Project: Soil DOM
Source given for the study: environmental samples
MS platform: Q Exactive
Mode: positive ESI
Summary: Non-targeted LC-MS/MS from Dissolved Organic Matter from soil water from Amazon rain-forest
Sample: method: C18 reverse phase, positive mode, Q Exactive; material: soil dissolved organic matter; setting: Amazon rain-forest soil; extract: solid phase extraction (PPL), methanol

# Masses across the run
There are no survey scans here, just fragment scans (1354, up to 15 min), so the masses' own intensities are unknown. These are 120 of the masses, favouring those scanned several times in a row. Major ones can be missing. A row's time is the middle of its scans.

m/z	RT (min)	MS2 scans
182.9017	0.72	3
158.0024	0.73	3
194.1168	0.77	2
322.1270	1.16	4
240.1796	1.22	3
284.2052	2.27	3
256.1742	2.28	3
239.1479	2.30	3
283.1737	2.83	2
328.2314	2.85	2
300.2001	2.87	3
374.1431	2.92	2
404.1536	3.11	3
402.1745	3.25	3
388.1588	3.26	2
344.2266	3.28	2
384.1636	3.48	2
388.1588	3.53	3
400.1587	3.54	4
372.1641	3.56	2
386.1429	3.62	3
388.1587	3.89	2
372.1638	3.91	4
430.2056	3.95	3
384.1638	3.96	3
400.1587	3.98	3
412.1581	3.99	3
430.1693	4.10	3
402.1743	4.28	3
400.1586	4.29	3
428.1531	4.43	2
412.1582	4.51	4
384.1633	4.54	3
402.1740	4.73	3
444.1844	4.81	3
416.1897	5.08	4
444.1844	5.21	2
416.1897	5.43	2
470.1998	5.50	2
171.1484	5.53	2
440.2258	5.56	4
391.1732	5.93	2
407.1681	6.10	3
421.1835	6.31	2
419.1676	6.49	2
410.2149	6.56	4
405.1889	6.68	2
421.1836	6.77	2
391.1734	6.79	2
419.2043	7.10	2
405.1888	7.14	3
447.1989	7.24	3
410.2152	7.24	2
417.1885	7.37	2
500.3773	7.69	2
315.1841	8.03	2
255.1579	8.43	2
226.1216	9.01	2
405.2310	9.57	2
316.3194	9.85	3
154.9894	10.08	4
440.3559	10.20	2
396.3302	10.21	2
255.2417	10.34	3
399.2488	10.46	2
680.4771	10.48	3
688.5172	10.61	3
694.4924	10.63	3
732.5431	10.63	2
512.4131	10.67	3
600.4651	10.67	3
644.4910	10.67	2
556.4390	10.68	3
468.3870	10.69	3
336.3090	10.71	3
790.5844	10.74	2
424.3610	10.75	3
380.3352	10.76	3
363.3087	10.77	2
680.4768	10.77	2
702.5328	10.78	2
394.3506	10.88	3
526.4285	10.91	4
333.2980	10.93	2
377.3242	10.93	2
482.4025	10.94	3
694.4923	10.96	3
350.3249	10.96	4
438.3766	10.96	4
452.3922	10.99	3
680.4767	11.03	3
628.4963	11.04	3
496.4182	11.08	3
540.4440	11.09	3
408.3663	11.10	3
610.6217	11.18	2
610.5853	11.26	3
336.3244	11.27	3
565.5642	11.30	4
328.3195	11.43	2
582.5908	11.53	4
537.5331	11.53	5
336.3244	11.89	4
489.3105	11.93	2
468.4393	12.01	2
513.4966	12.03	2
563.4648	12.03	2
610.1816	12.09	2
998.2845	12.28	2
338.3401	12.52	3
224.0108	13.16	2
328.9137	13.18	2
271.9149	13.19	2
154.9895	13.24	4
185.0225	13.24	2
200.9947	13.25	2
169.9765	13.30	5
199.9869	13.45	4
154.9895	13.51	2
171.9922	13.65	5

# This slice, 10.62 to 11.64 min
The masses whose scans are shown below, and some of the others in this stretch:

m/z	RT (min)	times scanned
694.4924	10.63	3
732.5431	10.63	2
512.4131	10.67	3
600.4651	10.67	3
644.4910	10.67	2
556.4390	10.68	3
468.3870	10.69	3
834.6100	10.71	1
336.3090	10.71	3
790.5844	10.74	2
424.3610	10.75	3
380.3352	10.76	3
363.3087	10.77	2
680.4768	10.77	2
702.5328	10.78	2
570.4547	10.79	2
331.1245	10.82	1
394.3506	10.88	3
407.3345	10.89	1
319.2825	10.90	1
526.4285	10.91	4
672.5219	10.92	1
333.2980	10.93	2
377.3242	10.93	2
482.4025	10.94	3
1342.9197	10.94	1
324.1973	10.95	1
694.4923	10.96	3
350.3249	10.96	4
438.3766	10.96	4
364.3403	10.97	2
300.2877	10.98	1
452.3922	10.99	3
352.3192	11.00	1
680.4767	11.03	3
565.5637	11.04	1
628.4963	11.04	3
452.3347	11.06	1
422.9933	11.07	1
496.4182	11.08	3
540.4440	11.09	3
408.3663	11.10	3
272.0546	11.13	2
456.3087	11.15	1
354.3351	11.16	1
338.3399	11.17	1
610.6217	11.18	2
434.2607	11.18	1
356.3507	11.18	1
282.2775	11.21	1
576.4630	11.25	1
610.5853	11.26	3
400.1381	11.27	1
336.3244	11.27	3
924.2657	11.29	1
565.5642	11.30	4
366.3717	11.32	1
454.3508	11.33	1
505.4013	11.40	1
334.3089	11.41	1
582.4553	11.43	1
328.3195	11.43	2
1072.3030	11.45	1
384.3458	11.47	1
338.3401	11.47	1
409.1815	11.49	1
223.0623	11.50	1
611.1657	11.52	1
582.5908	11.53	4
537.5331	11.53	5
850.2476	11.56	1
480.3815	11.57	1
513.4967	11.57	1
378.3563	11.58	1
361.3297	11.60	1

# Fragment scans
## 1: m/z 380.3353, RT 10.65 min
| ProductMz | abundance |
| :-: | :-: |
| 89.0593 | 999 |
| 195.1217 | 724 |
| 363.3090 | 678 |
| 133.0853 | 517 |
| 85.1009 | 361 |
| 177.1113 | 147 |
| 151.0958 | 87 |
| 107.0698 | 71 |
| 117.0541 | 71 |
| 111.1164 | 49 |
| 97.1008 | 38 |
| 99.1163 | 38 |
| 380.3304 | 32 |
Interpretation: Likely 3,6,9,12-Tetraoxatetracosan-1-ol, CCCCCCCCCCCCOCCOCCOCCOCCO or a close isomer (C20H42O5, [M+NH4]+).
Peak formulas, by exact mass:
  85.1009 = C6H13+
  107.0698 = C4H11O3+
  111.1164 = C8H15+
  117.0541 = C5H9O3+
  151.0958 = C6H15O4+
  195.1217 = C8H19O5+ loss of C12H27N
  363.3090 = C20H43O5+ loss of NH3

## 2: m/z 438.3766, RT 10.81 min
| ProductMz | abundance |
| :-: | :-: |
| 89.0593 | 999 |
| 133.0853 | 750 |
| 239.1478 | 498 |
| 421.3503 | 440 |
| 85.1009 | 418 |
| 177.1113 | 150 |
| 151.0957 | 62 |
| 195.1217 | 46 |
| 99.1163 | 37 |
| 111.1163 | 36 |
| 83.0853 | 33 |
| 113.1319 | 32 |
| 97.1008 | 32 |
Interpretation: C23H52NO6+; most likely C23H48O6 as [M+NH4]+. No structure assigned.
Peak formulas, by exact mass:
  85.1009 = C6H13+
  151.0957 = C6H15O4+
  195.1217 = C8H19O5+
  239.1478 = C10H23O6+ loss of C13H29N
  421.3503 = C23H49O6+ loss of NH3

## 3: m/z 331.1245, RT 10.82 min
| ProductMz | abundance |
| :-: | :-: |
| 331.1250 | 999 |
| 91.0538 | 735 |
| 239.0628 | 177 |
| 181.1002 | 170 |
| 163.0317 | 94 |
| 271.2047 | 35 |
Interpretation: Tentative composition C21H19N2S+.
Peak formulas, by exact mass:
  91.0538 = C7H7+
  163.0317 = C8H7N2S+ loss of C13H12
  181.1002 = C14H13+ loss of C7H6N2S
  239.0628 = C14H11N2S+ loss of C7H8
  331.1250 = C21H19N2S+ precursor

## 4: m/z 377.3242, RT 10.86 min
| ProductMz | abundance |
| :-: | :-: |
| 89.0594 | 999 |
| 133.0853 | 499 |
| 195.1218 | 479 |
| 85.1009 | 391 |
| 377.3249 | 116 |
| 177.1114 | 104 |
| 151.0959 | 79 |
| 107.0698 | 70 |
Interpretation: Composition C21H45O5+; not identified further.
Peak formulas, by exact mass:
  85.1009 = C6H13+
  107.0698 = C4H11O3+
  151.0959 = C6H15O4+
  195.1218 = C8H19O5+ loss of C13H26
  377.3249 = C21H45O5+ precursor

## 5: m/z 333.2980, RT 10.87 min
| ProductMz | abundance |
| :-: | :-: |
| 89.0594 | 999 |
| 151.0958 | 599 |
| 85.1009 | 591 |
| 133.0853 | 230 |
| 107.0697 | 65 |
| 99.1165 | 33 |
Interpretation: Composition C19H41O4+; not identified further.
Peak formulas, by exact mass:
  85.1009 = C6H13+
  107.0697 = C4H11O3+
  151.0958 = C6H15O4+ loss of C13H26

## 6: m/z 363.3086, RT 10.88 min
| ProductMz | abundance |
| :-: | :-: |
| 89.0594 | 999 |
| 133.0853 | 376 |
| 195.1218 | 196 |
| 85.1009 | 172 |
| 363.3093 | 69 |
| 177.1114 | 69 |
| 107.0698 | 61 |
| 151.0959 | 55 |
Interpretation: This mass peaks at the same time as that of scan 1, and together they fit one molecule, C20H42O5, as [M+NH4]+ there and [M+H]+ here. So this ion is probably C20H43O5+.
Peak formulas, by exact mass:
  85.1009 = C6H13+
  107.0698 = C4H11O3+
  151.0959 = C6H15O4+
  195.1218 = C8H19O5+ loss of C12H24
  363.3093 = C20H43O5+ precursor

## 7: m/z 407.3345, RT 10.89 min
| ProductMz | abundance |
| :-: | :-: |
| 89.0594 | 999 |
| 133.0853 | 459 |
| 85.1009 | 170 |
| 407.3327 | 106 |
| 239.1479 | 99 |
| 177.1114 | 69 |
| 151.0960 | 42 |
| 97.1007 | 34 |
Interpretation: C22H46O6, [M+H]+: Laureth-5 or an isomer (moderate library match). CCCCCCCCCCCCOCCOCCOCCOCCOCCO Chain, branch and double-bond positions are not determined.
Peak formulas, by exact mass:
  85.1009 = C6H13+
  97.1007 = C7H13+
  151.0960 = C6H15O4+
  239.1479 = C10H23O6+ loss of C12H24
  407.3327 = C22H47O6+ precursor

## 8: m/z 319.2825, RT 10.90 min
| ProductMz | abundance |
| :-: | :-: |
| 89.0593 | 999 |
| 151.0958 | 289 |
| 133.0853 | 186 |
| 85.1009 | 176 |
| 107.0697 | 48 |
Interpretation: Level 2: Triethylene Glycol Monododecyl Ether | C18H38O4 | [M+H]+ | CCCCCCCCCCCCOCCOCCOCCO Chain, branch and double-bond positions are not determined.
Peak formulas, by exact mass:
  85.1009 = C6H13+
  107.0697 = C4H11O3+
  151.0958 = C6H15O4+ loss of C12H24

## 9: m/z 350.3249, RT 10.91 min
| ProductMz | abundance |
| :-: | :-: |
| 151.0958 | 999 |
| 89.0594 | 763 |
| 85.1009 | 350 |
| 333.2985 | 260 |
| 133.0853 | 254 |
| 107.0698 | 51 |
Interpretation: [M+NH4]+ of C19H40O4; a weak lead is 2-[2-(2-tridecoxyethoxy)ethoxy]ethanol, CCCCCCCCCCCCCOCCOCCOCCO or something close to it.
Peak formulas, by exact mass:
  85.1009 = C6H13+
  107.0698 = C4H11O3+
  151.0958 = C6H15O4+ loss of C13H29N
  333.2985 = C19H41O4+ loss of NH3

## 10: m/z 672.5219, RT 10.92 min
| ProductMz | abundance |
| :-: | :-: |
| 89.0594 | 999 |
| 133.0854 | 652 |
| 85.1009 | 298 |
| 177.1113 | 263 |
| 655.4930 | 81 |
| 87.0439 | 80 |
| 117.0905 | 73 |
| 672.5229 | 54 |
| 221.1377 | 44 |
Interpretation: C34H74NO11+; most likely C34H70O11 as [M+NH4]+. No structure assigned. Class: Organooxygen compounds.
Peak formulas, by exact mass:
  85.1009 = C6H13+
  87.0439 = C4H7O2+
  89.0594 = C4H9O2+
  117.0905 = C6H13O2+
  133.0854 = C6H13O3+
  177.1113 = C8H17O4+
  221.1377 = C10H21O5+
  672.5229 = C34H74NO11+ precursor
Candidates for C34H70O11 [M+NH4]+, with the chance of each:
  CCCCCCCCCCCCCCOCCOCCOCCOCCOCCOCCOCCOCCOCCOCCO, p=50%
  none of these, p=50%

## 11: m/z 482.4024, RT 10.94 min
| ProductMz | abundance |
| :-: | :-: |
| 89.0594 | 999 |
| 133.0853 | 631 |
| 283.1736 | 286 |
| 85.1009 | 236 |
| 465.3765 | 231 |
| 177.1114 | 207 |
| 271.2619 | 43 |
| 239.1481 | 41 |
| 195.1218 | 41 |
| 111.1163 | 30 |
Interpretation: C25H56NO7+; most likely C25H52O7 as [M+NH4]+. No structure assigned.
Peak formulas, by exact mass:
  85.1009 = C6H13+
  195.1218 = C8H19O5+
  239.1481 = C10H23O6+
  283.1736 = C12H27O7+ loss of C13H29N
  465.3765 = C25H53O7+ loss of NH3

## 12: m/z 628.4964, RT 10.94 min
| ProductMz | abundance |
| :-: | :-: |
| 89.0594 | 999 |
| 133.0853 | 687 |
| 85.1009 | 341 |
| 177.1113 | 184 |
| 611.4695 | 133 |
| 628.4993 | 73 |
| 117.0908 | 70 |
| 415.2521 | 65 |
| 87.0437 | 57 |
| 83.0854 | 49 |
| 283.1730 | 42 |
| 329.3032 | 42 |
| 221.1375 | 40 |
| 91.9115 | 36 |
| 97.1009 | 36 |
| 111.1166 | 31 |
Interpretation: Level 3: related to the [M+NH4]+ ion of Polidocanol, CCCCCCCCCCCCOCCOCCOCCOCCOCCOCCOCCOCCOCCO, with +C2H4 (+28.0313 Da). (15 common, 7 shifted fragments) So [M+NH4]+ of C32H66O10. Probably C2H4 more (chain two carbons longer, or two methyls); the site is not known. The scaffold is a hypothesis.
Peak formulas, by exact mass:
  83.0854 = C6H11+
  85.1009 = C6H13+
  87.0437 = C4H7O2+
  89.0594 = C4H9O2+
  97.1009 = C7H13+
  111.1166 = C8H15+
  117.0908 = C6H13O2+
  133.0853 = C6H13O3+
  177.1113 = C8H17O4+
  221.1375 = C10H21O5+
  283.1730 = C12H27O7+
  329.3032 = C20H41O3+
  415.2521 = C18H39O10+
  611.4695 = C32H67O10+ loss of NH3
  628.4993 = C32H70NO10+ precursor

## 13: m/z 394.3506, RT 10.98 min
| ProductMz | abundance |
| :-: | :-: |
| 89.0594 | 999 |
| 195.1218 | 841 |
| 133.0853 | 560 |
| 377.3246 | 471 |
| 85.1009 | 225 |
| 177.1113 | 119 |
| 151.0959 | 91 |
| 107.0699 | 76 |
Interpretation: C21H48NO5+; most likely C21H44O5 as [M+NH4]+. No structure assigned.
Peak formulas, by exact mass:
  85.1009 = C6H13+
  107.0699 = C4H11O3+
  151.0959 = C6H15O4+
  195.1218 = C8H19O5+ loss of C13H29N
  377.3246 = C21H45O5+ loss of NH3
Candidates for C21H44O5 [M+NH4]+, with the chance of each:
  2-[2-[2-(2-tridecoxyethoxy)ethoxy]ethoxy]ethanol, CCCCCCCCCCCCCOCCOCCOCCOCCO, p=13%
  2-[2-[2-(2-tridecan-7-yloxyethoxy)ethoxy]ethoxy]ethanol, CCCCCCC(CCCCCC)OCCOCCOCCOCCO, p=6%
  CCCCCCCCCCCC(C)OCCOCCOCCOCCO (in silico), p=4%
  none of these, p=77%

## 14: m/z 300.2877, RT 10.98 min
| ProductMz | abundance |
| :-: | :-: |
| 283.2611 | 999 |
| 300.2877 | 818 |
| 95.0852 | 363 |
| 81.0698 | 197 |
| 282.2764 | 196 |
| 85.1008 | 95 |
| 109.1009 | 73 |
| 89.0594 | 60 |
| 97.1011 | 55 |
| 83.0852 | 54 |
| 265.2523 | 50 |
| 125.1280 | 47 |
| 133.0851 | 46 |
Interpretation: Composition C18H38NO2+; not identified further. Possibly formed in the source.
Peak formulas, by exact mass:
  81.0698 = C6H9+
  83.0852 = C6H11+
  85.1008 = C6H13+
  95.0852 = C7H11+
  97.1011 = C7H13+
  109.1009 = C8H13+
  265.2523 = C18H33O+ loss of H2O + NH3
  283.2611 = C18H35O2+ loss of NH3
  300.2877 = C18H38NO2+ precursor

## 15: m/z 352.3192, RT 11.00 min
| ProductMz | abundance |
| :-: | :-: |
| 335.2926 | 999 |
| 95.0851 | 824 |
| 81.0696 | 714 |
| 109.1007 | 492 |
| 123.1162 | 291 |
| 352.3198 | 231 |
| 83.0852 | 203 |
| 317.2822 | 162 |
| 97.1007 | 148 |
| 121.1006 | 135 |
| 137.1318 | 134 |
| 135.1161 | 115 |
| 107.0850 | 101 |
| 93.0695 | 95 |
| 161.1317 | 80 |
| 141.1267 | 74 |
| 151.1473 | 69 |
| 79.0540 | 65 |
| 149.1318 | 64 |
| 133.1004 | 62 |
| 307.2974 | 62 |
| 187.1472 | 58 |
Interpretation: Composition C22H42NO2+; not identified further.
Peak formulas, by exact mass:
  79.0540 = C6H7+
  81.0696 = C6H9+
  83.0852 = C6H11+
  93.0695 = C7H9+
  95.0851 = C7H11+
  97.1007 = C7H13+
  107.0850 = C8H11+
  109.1007 = C8H13+
  121.1006 = C9H13+
  123.1162 = C9H15+
  133.1004 = C10H13+
  135.1161 = C10H15+
  137.1318 = C10H17+
  141.1267 = C9H17O+
  149.1318 = C11H17+
  151.1473 = C11H19+
  161.1317 = C12H17+
  187.1472 = C14H19+
  307.2974 = C21H39O+ loss of CH3NO
  317.2822 = C22H37O+ loss of H2O + NH3
  335.2926 = C22H39O2+ loss of NH3
  352.3198 = C22H42NO2+ precursor

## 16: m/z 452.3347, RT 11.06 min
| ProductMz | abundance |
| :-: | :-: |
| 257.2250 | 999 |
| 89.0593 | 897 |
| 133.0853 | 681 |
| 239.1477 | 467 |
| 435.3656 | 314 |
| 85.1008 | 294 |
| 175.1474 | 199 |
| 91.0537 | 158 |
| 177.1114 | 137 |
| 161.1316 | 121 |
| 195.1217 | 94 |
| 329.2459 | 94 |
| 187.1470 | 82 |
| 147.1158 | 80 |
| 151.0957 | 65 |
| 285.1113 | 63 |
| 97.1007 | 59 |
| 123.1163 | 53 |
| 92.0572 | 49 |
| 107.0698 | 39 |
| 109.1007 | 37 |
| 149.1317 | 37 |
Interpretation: C26H46NO5+; most likely C26H42O5 as [M+NH4]+. No structure assigned.
Peak formulas, by exact mass:
  85.1008 = C6H13+
  91.0537 = C7H7+
  97.1007 = C7H13+
  123.1163 = C9H15+
  147.1158 = C11H15+
  151.0957 = C6H15O4+
  161.1316 = C12H17+
  175.1474 = C13H19+
  187.1470 = C14H19+
  195.1217 = C8H19O5+
  257.2250 = C19H29+ loss of C7H17NO5
Candidates for C26H42O5 [M+NH4]+, with the chance of each:
  CC(C)C1=CC2=C(CC1)C1(C)CCCC(C)(C(=O)OCCOCCOCCO)C1CC2, p=39%
  C=CC1(C)CCC2C(=CCC3C(C)(C(=O)OCCOCCOCCO)CCCC23C)C1, p=17%
  none of these, p=44%

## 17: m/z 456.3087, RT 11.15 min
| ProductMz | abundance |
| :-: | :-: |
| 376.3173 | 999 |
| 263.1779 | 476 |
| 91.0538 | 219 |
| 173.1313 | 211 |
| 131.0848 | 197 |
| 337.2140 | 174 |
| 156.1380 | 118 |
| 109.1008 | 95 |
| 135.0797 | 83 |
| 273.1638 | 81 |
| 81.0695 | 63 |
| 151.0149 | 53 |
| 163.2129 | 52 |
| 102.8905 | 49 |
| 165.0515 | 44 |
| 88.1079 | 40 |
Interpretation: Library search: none. No confident formula. Small ions: 173.1313 C13H17+, 156.1380 C9H18NO+, 135.0797 C9H11O+, 131.0848 C10H11+, 109.1008 C8H13+, 91.0538 C7H7+, 81.0695 C6H9+. Commonly read as 91.0538 (benzyl or tropylium), though other structures fit.

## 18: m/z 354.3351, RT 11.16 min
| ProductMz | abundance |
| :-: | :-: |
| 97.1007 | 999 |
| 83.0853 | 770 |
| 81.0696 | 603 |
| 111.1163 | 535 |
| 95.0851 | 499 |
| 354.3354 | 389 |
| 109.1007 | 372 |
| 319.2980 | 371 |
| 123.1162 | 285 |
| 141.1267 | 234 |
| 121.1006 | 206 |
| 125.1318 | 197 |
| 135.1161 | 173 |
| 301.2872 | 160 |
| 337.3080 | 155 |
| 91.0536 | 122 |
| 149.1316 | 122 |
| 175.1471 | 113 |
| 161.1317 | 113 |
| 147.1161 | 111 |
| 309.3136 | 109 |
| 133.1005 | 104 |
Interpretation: Composition C22H44NO2+; not identified further.
Peak formulas, by exact mass:
  81.0696 = C6H9+
  83.0853 = C6H11+
  91.0536 = C7H7+
  95.0851 = C7H11+
  97.1007 = C7H13+
  109.1007 = C8H13+
  111.1163 = C8H15+
  121.1006 = C9H13+
  123.1162 = C9H15+
  125.1318 = C9H17+
  133.1005 = C10H13+
  135.1161 = C10H15+
  141.1267 = C9H17O+
  147.1161 = C11H15+
  149.1316 = C11H17+
  161.1317 = C12H17+
  175.1471 = C13H19+
  301.2872 = C22H37+ loss of 2 H2O + NH3
  309.3136 = C21H41O+ loss of CH3NO
  319.2980 = C22H39O+ loss of H2O + NH3
  337.3080 = C22H41O2+ loss of NH3
  354.3354 = C22H44NO2+ precursor

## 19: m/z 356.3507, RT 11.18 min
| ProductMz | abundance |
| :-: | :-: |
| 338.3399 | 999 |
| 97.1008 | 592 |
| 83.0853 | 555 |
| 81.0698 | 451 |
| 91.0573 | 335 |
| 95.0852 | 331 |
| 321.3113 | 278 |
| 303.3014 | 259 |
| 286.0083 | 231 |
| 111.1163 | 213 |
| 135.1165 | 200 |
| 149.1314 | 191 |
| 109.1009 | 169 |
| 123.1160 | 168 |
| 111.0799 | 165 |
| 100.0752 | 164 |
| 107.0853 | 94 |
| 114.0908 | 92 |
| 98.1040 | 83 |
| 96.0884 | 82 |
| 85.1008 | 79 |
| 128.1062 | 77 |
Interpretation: C22H46NO2+; most likely C22H45NO2 as [M+H]+. No structure assigned.
Peak formulas, by exact mass:
  81.0698 = C6H9+
  83.0853 = C6H11+
  85.1008 = C6H13+
  95.0852 = C7H11+
  97.1008 = C7H13+
  100.0752 = C5H10NO+
  107.0853 = C8H11+
  109.1009 = C8H13+
  111.0799 = C7H11O+
  111.1163 = C8H15+
  114.0908 = C6H12NO+
  123.1160 = C9H15+
  128.1062 = C7H14NO+
  135.1165 = C10H15+
  149.1314 = C11H17+
  338.3399 = C22H44NO+ loss of H2O

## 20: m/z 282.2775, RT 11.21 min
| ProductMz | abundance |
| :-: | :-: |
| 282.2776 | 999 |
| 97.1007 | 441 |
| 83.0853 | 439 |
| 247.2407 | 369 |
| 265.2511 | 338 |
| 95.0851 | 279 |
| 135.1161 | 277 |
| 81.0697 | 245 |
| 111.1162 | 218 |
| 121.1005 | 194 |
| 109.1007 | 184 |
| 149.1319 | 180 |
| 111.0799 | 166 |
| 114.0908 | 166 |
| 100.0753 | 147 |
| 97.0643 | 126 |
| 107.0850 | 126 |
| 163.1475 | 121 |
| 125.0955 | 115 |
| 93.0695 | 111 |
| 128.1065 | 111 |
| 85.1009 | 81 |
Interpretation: Composition C18H36NO+; not identified further. Possibly formed in the source.
Peak formulas, by exact mass:
  81.0697 = C6H9+
  83.0853 = C6H11+ loss of C12H25NO
  85.1009 = C6H13+ loss of C12H23NO
  93.0695 = C7H9+
  95.0851 = C7H11+ loss of C11H25NO
  97.0643 = C6H9O+ loss of C12H27N
  97.1007 = C7H13+ loss of C11H23NO
  100.0753 = C5H10NO+ loss of C13H26
  107.0850 = C8H11+
  109.1007 = C8H13+ loss of C10H23NO
  111.0799 = C7H11O+ loss of C11H25N
  111.1162 = C8H15+ loss of C10H21NO
  114.0908 = C6H12NO+ loss of C12H24
  121.1005 = C9H13+
  125.0955 = C8H13O+ loss of C10H23N
  128.1065 = C7H14NO+ loss of C11H22
  135.1161 = C10H15+
  149.1319 = C11H17+
  247.2407 = C18H31+ loss of H2O + NH3
  265.2511 = C18H33O+ loss of NH3
  282.2776 = C18H36NO+ precursor

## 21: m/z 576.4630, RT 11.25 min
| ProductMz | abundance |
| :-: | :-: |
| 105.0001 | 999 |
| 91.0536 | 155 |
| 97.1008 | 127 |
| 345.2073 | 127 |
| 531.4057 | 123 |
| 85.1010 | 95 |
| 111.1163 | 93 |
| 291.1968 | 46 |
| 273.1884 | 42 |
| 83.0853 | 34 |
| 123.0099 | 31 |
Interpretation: C32H66NO5S+; most likely C32H62O5S as [M+NH4]+. No structure assigned.
Peak formulas, by exact mass:
  85.1010 = C6H13+
  91.0536 = C7H7+
  97.1008 = C7H13+
  105.0001 = C3H5O2S+
  111.1163 = C8H15+
  531.4057 = C30H59O5S+ loss of C2H7N

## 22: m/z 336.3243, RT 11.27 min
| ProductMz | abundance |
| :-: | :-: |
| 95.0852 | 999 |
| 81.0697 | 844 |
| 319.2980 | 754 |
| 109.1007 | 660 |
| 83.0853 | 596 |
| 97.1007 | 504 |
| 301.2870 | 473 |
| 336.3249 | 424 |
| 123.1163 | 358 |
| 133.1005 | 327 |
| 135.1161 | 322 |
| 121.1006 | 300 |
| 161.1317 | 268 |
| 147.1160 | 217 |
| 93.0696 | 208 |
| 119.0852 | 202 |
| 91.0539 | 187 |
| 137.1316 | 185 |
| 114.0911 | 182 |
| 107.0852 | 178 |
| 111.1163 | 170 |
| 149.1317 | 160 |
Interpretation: C22H42NO+; most likely C22H41NO as [M+H]+. No structure assigned.
Peak formulas, by exact mass:
  81.0697 = C6H9+
  83.0853 = C6H11+
  91.0539 = C7H7+
  93.0696 = C7H9+
  95.0852 = C7H11+
  97.1007 = C7H13+
  107.0852 = C8H11+
  109.1007 = C8H13+
  111.1163 = C8H15+
  114.0911 = C6H12NO+
  119.0852 = C9H11+
  121.1006 = C9H13+
  123.1163 = C9H15+
  133.1005 = C10H13+
  135.1161 = C10H15+
  137.1316 = C10H17+ loss of C12H25NO
  147.1160 = C11H15+
  149.1317 = C11H17+ loss of C11H25NO
  161.1317 = C12H17+
  301.2870 = C22H37+ loss of H2O + NH3
  319.2980 = C22H39O+ loss of NH3
  336.3249 = C22H42NO+ precursor

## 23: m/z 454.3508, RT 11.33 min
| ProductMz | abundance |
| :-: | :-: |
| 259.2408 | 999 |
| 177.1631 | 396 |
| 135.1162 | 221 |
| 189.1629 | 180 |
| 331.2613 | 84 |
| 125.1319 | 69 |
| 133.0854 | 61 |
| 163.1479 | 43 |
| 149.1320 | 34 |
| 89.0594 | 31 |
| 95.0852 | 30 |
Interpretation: Composition C26H48NO5+; not identified further.
Peak formulas, by exact mass:
  125.1319 = C9H17+
  135.1162 = C10H15+
  163.1479 = C12H19+
  177.1631 = C13H21+
  189.1629 = C14H21+
  259.2408 = C19H31+ loss of C7H17NO5

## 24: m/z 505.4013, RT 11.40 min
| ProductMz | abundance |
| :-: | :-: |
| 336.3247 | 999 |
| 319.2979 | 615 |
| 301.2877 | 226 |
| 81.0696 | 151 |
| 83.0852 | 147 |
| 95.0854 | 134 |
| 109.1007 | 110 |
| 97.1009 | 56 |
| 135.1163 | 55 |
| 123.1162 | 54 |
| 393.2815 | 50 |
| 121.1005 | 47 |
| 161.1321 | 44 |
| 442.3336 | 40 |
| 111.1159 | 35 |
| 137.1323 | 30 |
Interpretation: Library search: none. No confident formula. Small ions: 135.1163 C10H15+, 123.1162 C9H15+, 109.1007 C8H13+, 97.1009 C7H13+, 95.0854 C7H11+, 83.0852 C6H11+, 81.0696 C6H9+.

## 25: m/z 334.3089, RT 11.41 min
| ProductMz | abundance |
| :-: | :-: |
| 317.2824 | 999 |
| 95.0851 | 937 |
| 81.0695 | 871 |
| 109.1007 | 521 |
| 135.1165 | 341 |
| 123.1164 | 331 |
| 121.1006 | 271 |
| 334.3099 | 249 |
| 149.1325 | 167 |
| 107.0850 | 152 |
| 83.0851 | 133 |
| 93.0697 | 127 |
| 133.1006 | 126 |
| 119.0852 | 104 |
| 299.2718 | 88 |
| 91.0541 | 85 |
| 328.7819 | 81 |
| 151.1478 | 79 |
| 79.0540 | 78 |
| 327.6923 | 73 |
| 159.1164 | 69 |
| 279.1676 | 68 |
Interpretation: Composition C22H40NO+; not identified further.
Peak formulas, by exact mass:
  79.0540 = C6H7+
  81.0695 = C6H9+
  83.0851 = C6H11+
  91.0541 = C7H7+
  93.0697 = C7H9+
  95.0851 = C7H11+
  107.0850 = C8H11+
  109.1007 = C8H13+
  119.0852 = C9H11+
  121.1006 = C9H13+
  123.1164 = C9H15+
  133.1006 = C10H13+
  135.1165 = C10H15+ loss of C12H25NO
  149.1325 = C11H17+ loss of C11H23NO
  151.1478 = C11H19+ loss of C11H21NO
  159.1164 = C12H15+
  299.2718 = C22H35+ loss of H2O + NH3
  317.2824 = C22H37O+ loss of NH3
  334.3099 = C22H40NO+ precursor

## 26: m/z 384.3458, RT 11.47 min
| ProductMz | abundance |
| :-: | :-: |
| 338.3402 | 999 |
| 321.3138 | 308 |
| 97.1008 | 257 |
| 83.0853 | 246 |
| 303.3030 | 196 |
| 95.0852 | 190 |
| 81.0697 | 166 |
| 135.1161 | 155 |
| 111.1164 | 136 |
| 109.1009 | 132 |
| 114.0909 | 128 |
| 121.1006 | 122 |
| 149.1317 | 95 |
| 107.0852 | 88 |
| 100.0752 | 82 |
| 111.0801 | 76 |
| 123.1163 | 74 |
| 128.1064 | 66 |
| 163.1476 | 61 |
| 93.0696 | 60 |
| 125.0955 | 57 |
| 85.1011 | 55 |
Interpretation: C23H46NO3+; most likely C23H45NO3 as [M+H]+. No structure assigned.
Peak formulas, by exact mass:
  81.0697 = C6H9+
  83.0853 = C6H11+
  85.1011 = C6H13+
  93.0696 = C7H9+
  95.0852 = C7H11+
  97.1008 = C7H13+
  100.0752 = C5H10NO+
  107.0852 = C8H11+
  109.1009 = C8H13+
  111.0801 = C7H11O+
  111.1164 = C8H15+
  114.0909 = C6H12NO+
  121.1006 = C9H13+
  123.1163 = C9H15+
  125.0955 = C8H13O+
  128.1064 = C7H14NO+
  135.1161 = C10H15+
  149.1317 = C11H17+
  163.1476 = C12H19+
  303.3030 = C22H39+
  321.3138 = C22H41O+ loss of CH5NO2
  338.3402 = C22H44NO+ loss of CH2O2
Candidates for C23H45NO3 [M+H]+, with the chance of each:
  23-amino-23-oxotricosanoic acid, NC(=O)CCCCCCCCCCCCCCCCCCCCCC(=O)O, p=14%
  none of these, p=86%

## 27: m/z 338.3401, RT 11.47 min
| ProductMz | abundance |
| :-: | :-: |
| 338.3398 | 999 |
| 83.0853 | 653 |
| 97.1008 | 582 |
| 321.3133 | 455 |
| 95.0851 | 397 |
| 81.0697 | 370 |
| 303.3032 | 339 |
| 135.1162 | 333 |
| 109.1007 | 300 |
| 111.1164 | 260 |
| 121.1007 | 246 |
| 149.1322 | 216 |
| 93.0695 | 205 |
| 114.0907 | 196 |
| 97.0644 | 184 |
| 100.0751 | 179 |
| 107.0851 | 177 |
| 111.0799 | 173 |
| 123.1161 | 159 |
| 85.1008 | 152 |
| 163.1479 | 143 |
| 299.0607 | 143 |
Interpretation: Composition C22H44NO+; not identified further.
Peak formulas, by exact mass:
  81.0697 = C6H9+
  83.0853 = C6H11+
  85.1008 = C6H13+
  93.0695 = C7H9+
  95.0851 = C7H11+
  97.0644 = C6H9O+
  97.1008 = C7H13+
  100.0751 = C5H10NO+
  107.0851 = C8H11+
  109.1007 = C8H13+
  111.0799 = C7H11O+
  111.1164 = C8H15+
  114.0907 = C6H12NO+
  121.1007 = C9H13+
  123.1161 = C9H15+
  135.1162 = C10H15+
  149.1322 = C11H17+
  163.1479 = C12H19+
  303.3032 = C22H39+ loss of H2O + NH3
  321.3133 = C22H41O+ loss of NH3
  338.3398 = C22H44NO+ precursor

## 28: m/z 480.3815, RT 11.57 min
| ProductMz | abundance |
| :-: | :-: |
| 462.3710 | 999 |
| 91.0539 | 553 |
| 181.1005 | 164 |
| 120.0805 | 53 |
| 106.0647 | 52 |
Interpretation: Composition C32H50NO2+; not identified further. Class: Fatty Acyls.
Peak formulas, by exact mass:
  91.0539 = C7H7+
  106.0647 = C7H8N+
  120.0805 = C8H10N+
  181.1005 = C14H13+
  462.3710 = C32H48NO+ loss of H2O

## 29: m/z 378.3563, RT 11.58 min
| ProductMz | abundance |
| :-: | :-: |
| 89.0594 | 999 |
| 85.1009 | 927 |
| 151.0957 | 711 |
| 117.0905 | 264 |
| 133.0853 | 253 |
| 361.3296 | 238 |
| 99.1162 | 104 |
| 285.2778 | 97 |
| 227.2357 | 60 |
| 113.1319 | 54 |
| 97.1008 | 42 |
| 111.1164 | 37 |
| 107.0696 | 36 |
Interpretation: [M+NH4]+ of C21H44O4; a weak lead is 1-[1-(1-dodecoxypropan-2-yloxy)propan-2-yloxy]propan-2-ol, CCCCCCCCCCCCOCC(C)OCC(C)OCC(C)O or something close to it. Class: Organooxygen compounds.
Peak formulas, by exact mass:
  85.1009 = C6H13+
  97.1008 = C7H13+
  99.1162 = C7H15+
  113.1319 = C8H17+
  117.0905 = C6H13O2+
  151.0957 = C6H15O4+
  285.2778 = C18H37O2+
  361.3296 = C21H45O4+ loss of NH3

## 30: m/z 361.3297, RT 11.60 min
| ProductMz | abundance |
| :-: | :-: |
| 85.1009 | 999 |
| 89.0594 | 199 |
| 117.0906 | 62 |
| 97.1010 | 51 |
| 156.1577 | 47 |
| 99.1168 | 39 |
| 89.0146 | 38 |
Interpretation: Elutes with scan 29, and the two masses fit one molecule, C21H44O4, as [M+NH4]+ there and [M+H]+ here. That would make the ion C21H45O4+.
Peak formulas, by exact mass:
  85.1009 = C6H13+
  97.1010 = C7H13+
  117.0906 = C6H13O2+

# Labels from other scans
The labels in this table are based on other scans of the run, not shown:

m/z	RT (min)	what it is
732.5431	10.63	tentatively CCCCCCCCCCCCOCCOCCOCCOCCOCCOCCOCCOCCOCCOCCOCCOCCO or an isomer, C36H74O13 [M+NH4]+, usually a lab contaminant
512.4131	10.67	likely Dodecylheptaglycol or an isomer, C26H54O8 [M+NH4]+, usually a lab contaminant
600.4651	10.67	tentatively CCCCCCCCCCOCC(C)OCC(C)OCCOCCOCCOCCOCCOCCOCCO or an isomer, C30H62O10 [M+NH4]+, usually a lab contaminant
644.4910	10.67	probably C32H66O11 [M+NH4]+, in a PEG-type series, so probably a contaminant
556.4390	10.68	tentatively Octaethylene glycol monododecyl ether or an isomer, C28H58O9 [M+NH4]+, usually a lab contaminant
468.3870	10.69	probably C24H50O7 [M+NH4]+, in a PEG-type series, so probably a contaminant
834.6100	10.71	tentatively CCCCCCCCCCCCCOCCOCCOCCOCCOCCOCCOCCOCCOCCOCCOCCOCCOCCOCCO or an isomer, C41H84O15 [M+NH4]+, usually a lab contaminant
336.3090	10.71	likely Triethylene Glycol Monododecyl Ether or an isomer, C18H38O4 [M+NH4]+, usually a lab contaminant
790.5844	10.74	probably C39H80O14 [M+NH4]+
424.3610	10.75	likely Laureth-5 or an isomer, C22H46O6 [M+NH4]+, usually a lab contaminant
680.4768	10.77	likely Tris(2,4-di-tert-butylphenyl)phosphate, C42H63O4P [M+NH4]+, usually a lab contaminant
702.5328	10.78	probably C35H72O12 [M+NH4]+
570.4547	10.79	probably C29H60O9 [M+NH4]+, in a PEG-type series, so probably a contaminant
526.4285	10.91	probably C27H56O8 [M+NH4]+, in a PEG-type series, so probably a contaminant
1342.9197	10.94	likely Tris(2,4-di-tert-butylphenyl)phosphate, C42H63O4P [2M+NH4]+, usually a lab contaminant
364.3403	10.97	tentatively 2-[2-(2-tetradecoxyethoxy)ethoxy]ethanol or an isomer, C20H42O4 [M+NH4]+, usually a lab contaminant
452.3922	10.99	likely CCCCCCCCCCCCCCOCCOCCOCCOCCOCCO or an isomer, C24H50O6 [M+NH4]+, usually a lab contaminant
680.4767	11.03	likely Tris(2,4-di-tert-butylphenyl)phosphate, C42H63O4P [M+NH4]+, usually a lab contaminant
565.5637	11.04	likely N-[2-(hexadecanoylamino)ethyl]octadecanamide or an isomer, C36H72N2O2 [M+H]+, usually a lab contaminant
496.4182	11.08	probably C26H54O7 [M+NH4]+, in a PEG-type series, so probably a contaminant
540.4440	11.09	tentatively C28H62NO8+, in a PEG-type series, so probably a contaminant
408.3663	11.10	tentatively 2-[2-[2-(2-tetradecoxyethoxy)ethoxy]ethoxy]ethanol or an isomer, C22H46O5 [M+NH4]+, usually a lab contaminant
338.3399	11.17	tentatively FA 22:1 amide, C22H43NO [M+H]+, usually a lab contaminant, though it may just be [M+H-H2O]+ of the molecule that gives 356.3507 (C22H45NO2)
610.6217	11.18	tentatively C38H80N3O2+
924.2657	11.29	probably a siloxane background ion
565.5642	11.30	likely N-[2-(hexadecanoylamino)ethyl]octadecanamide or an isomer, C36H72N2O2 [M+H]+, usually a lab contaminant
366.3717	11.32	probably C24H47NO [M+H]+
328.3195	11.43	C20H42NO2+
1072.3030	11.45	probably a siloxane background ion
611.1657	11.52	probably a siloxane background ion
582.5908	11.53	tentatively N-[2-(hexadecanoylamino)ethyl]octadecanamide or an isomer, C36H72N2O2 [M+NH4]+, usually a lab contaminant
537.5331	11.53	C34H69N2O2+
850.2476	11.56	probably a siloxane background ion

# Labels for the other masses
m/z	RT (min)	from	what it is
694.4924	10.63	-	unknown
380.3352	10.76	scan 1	likely 3,6,9,12-Tetraoxatetracosan-1-ol or an isomer, C20H42O5 [M+NH4]+, usually a lab contaminant
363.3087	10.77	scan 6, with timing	probably [M+H]+ of the molecule that gives 380.3352 (likely 3,6,9,12-Tetraoxatetracosan-1-ol or an isomer), usually a lab contaminant
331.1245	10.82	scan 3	tentatively C21H19N2S+
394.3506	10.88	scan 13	probably C21H44O5 [M+NH4]+, in a PEG-type series, so probably a contaminant
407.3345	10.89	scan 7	tentatively Laureth-5 or an isomer, C22H46O6 [M+H]+, usually a lab contaminant
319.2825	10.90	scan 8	putatively Triethylene Glycol Monododecyl Ether or an isomer, C18H38O4 [M+H]+, usually a lab contaminant
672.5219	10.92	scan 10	probably C34H70O11 [M+NH4]+, in a PEG-type series, so probably a contaminant
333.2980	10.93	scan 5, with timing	probably [M+H]+ of the molecule that gives 350.3249 (tentatively 2-[2-(2-tridecoxyethoxy)ethoxy]ethanol or an isomer), usually a lab contaminant
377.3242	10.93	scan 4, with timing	probably [M+H]+ of the molecule that gives 394.3506 (C21H44O5), in a PEG-type series, so probably a contaminant
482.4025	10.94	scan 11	probably C25H52O7 [M+NH4]+, in a PEG-type series, so probably a contaminant
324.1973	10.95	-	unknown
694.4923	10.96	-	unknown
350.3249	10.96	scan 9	tentatively 2-[2-(2-tridecoxyethoxy)ethoxy]ethanol or an isomer, C19H40O4 [M+NH4]+, usually a lab contaminant
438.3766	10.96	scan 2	probably C23H48O6 [M+NH4]+, in a PEG-type series, so probably a contaminant
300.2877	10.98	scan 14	C18H38NO2+
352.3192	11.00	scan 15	C22H42NO2+
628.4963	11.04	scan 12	probably C32H66O10 [M+NH4]+, in a PEG-type series, so probably a contaminant
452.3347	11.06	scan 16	probably C26H42O5 [M+NH4]+
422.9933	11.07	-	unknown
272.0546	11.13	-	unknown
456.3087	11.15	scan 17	unknown
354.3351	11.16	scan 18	C22H44NO2+
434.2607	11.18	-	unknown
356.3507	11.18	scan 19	probably C22H45NO2 [M+H]+
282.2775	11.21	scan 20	C18H36NO+
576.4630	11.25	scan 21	probably C32H62O5S [M+NH4]+
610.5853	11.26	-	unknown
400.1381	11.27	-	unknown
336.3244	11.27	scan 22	probably C22H41NO [M+H]+
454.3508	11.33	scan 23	C26H48NO5+
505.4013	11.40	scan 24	unknown
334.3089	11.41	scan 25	C22H40NO+
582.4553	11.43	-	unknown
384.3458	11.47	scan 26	probably C23H45NO3 [M+H]+
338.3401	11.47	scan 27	C22H44NO+
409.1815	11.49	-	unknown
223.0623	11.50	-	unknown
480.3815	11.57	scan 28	C32H50NO2+
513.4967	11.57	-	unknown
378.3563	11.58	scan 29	tentatively 1-[1-(1-dodecoxypropan-2-yloxy)propan-2-yloxy]propan-2-ol or an isomer, C21H44O4 [M+NH4]+, usually a lab contaminant
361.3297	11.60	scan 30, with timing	probably [M+H]+ of the molecule that gives 378.3563 (C21H44O4), usually a lab contaminant

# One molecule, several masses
- At 10.76 min, 2 masses probably come from one molecule, likely 3,6,9,12-Tetraoxatetracosan-1-ol or an isomer (C20H42O5), usually a lab contaminant: 380.3352 [M+NH4]+ and 363.3087 [M+H]+.
- At 10.88 min, 2 masses probably come from one molecule, C21H44O5, in a PEG-type series, so probably a contaminant: 394.3506 [M+NH4]+ and 377.3242 [M+H]+.
- At 10.96 min, 2 masses probably come from one molecule, tentatively 2-[2-(2-tridecoxyethoxy)ethoxy]ethanol or an isomer (C19H40O4), usually a lab contaminant: 350.3249 [M+NH4]+ and 333.2980 [M+H]+.
- At 11.58 min, 2 masses probably come from one molecule, tentatively 1-[1-(1-dodecoxypropan-2-yloxy)propan-2-yloxy]propan-2-ol or an isomer (C21H44O4), usually a lab contaminant: 378.3563 [M+NH4]+ and 361.3297 [M+H]+.